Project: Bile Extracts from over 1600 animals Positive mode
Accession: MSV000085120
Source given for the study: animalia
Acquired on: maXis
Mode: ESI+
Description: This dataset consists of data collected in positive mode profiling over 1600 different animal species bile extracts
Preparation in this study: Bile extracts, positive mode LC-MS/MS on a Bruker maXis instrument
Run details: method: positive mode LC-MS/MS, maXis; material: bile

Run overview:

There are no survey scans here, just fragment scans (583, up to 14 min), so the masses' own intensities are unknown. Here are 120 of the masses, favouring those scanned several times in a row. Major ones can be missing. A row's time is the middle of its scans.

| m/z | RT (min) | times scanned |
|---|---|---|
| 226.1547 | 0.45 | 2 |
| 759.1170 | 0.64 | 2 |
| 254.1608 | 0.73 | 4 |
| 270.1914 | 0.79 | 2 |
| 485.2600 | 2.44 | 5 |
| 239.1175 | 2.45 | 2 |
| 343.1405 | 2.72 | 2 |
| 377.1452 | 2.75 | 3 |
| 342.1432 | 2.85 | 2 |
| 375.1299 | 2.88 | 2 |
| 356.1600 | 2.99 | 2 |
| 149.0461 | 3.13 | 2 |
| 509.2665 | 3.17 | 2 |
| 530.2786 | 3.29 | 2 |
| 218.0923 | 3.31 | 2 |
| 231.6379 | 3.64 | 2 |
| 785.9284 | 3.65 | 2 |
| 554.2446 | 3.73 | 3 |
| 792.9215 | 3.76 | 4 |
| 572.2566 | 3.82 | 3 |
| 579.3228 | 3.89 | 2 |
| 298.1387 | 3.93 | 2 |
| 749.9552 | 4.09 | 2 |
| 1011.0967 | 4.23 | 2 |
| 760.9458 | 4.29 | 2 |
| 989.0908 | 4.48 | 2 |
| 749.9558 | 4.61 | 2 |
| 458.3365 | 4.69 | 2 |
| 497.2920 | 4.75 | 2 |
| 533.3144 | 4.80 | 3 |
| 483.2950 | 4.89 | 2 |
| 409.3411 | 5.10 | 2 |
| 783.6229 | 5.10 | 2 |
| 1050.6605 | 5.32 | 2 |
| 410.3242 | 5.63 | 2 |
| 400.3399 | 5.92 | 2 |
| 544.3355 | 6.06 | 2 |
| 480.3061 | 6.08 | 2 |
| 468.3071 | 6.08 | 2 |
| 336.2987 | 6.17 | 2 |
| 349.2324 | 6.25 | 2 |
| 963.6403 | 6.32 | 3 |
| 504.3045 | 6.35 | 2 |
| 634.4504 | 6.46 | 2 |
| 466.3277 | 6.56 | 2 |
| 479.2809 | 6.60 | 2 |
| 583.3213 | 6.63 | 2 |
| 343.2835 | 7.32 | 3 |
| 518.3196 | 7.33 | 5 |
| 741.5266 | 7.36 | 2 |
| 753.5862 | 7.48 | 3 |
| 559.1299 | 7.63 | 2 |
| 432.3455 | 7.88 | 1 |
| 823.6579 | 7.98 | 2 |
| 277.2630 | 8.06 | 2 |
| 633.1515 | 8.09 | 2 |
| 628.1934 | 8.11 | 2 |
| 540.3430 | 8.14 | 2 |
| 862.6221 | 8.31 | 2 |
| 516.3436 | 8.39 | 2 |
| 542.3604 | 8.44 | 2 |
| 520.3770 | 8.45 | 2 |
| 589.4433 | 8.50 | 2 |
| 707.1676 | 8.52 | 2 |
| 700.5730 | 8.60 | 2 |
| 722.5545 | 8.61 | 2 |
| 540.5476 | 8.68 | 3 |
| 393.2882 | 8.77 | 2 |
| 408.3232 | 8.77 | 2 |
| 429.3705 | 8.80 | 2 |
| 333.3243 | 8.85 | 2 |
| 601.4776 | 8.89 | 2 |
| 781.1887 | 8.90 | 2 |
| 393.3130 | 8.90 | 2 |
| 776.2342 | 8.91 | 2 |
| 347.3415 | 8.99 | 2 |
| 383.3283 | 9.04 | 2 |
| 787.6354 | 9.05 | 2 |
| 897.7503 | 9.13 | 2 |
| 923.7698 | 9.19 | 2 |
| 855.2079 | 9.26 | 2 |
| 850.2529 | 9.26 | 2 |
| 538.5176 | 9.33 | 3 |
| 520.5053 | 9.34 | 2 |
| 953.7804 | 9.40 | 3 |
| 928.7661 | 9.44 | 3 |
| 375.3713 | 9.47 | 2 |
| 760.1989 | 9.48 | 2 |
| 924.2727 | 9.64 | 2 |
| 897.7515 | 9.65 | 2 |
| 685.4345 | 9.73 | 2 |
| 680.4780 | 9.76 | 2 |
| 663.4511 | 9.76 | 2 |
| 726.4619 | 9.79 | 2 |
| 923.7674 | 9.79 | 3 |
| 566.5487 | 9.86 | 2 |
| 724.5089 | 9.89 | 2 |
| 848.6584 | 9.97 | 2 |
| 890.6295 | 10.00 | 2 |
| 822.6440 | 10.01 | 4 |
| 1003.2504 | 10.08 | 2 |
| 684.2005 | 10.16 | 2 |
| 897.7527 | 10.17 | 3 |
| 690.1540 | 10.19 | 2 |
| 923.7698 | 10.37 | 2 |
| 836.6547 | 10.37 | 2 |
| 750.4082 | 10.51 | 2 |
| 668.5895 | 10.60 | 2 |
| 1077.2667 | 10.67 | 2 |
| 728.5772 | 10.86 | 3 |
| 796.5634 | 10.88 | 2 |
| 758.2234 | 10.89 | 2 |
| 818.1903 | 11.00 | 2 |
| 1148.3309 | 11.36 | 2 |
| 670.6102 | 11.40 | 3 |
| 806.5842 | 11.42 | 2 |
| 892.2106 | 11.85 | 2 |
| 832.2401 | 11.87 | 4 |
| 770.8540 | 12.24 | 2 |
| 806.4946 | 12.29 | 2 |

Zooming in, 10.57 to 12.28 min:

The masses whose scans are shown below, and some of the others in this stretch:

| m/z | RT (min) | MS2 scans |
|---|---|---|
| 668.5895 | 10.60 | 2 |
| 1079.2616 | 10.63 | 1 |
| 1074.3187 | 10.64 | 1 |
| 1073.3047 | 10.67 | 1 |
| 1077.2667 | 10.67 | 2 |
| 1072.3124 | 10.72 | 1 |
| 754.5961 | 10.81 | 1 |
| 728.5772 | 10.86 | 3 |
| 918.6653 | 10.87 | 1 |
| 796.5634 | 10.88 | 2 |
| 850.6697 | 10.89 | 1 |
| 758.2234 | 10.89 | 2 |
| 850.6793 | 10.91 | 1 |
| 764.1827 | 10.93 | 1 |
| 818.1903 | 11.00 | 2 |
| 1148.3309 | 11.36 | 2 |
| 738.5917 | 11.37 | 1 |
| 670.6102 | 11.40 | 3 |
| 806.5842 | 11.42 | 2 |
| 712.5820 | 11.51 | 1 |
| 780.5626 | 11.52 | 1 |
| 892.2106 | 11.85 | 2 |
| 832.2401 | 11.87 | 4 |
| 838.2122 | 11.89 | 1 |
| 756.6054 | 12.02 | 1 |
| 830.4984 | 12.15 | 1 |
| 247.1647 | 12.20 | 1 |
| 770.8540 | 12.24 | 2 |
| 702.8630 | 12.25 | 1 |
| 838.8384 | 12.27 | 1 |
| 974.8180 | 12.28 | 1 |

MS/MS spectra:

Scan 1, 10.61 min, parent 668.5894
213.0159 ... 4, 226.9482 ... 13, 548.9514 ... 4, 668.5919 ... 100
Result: Tentative composition C44H78NO3+. A better scan would help confirm this.

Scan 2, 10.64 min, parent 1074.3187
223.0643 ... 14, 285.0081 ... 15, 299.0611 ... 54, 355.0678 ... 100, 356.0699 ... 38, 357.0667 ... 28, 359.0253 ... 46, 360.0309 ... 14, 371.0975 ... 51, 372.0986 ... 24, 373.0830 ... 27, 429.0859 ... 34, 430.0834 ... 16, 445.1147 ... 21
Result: Reads as siloxane background ion. Confidence 0.95.

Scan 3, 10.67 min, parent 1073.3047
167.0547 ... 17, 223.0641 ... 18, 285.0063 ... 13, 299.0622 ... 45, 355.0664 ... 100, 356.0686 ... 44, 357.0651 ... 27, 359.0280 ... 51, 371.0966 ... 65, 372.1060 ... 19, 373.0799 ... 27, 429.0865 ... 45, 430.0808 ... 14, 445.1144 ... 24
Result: Reads as siloxane background ion. Confidence 0.95.

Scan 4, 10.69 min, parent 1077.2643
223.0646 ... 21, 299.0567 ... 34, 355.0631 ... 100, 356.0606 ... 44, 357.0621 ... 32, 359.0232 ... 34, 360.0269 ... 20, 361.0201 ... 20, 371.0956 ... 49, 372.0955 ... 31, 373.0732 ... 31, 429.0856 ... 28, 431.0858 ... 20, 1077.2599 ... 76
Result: Reads as siloxane background ion. A better scan would help confirm this. Confidence 0.93.

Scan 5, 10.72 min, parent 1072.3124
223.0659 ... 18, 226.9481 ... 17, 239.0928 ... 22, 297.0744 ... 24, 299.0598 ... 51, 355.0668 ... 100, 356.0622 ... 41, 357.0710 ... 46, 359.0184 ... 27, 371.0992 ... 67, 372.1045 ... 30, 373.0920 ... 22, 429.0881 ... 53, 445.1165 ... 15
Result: Reads as siloxane background ion. A better scan would help confirm this. Confidence 0.93.

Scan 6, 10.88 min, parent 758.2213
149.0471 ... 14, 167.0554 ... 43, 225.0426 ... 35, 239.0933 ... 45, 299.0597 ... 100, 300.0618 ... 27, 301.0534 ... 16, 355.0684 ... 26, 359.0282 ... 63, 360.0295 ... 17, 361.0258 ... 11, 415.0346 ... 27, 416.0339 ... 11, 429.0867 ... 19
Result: Reads as siloxane background ion. Confidence 0.95.

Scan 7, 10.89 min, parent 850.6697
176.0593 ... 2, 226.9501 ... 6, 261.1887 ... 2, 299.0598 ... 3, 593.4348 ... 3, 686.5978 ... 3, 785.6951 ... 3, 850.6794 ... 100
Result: Tentative composition C48H93NNaO9+. This ion alone may not settle the call. Confidence 0.56.
Assigned peaks:
m/z 593.4348 C33H62NaO7+
m/z 785.6951 C47H93O8+ (loss of CNNaO)
m/z 850.6794 precursor

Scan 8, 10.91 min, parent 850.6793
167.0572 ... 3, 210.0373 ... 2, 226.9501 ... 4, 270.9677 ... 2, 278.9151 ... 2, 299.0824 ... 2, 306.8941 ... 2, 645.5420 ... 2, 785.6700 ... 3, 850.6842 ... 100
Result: Tentative composition C48H93NNaO9+. This ion alone may not settle the call.

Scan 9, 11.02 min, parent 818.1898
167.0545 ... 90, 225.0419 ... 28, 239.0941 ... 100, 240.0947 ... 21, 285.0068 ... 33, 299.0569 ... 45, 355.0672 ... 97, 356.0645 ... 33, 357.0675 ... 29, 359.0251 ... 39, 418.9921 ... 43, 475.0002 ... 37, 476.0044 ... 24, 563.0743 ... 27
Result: Reads as siloxane background ion. Confidence 0.95.

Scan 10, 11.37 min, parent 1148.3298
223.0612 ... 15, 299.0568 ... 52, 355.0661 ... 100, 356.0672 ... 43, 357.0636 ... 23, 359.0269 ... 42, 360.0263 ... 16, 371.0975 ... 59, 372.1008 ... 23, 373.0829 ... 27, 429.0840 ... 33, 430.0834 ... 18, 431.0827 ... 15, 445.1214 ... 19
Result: Reads as siloxane background ion. Confidence 0.95.

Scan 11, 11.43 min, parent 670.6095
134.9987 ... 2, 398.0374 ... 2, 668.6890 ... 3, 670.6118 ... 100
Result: Tentative composition C44H80NO3+. A better scan would help confirm this.

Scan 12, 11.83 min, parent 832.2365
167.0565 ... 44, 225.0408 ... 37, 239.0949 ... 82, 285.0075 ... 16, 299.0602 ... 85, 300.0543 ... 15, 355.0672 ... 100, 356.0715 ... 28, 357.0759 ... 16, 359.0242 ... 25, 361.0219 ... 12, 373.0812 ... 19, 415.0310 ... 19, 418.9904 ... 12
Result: Reads as siloxane background ion. Confidence 0.95.

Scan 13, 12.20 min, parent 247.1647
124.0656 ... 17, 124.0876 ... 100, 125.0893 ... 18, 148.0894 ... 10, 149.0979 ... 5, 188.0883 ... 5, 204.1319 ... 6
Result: Tentative composition C12H19N6+. A better scan would help confirm this. Confidence 0.90.
Assigned peaks:
m/z 124.0876 C6H10N3+ (loss of C6H9N3)

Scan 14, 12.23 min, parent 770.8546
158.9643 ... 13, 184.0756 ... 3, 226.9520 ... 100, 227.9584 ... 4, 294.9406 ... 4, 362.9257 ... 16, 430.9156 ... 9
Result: Reads as salt cluster ion. A better scan would help confirm this. Confidence 0.84.

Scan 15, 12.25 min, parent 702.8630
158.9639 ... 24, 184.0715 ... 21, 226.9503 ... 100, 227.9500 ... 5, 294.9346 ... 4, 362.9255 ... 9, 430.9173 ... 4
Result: Reads as salt cluster ion. A better scan would help confirm this. Confidence 0.64.

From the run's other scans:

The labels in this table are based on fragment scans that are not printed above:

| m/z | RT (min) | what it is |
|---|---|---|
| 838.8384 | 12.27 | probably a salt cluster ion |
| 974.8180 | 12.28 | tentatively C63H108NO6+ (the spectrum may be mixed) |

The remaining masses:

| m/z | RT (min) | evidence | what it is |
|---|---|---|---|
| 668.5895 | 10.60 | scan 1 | tentatively C44H78NO3+ |
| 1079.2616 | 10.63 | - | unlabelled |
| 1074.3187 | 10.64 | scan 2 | probably a siloxane background ion |
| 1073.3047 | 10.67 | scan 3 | probably a siloxane background ion |
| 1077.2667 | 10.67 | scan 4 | probably a siloxane background ion |
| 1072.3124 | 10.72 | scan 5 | probably a siloxane background ion |
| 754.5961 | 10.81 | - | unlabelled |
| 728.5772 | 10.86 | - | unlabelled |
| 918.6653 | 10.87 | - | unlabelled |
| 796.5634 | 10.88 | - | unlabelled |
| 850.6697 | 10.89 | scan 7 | tentatively C48H93NNaO9+ |
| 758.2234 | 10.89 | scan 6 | probably a siloxane background ion |
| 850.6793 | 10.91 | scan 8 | tentatively C48H93NNaO9+ |
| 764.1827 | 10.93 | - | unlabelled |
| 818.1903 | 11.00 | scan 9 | probably a siloxane background ion |
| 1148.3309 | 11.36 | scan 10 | probably a siloxane background ion |
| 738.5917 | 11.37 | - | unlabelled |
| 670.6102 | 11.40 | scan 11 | tentatively C44H80NO3+ |
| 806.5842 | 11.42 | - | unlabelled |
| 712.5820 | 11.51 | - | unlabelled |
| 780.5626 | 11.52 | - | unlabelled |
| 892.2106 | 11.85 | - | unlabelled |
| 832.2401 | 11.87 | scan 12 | probably a siloxane background ion |
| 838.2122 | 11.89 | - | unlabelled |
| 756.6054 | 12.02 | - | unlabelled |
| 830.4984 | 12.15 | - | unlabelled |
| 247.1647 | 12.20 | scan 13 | tentatively C12H19N6+ |
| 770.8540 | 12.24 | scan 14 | probably a salt cluster ion |
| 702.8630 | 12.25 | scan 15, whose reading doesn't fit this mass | unlabelled |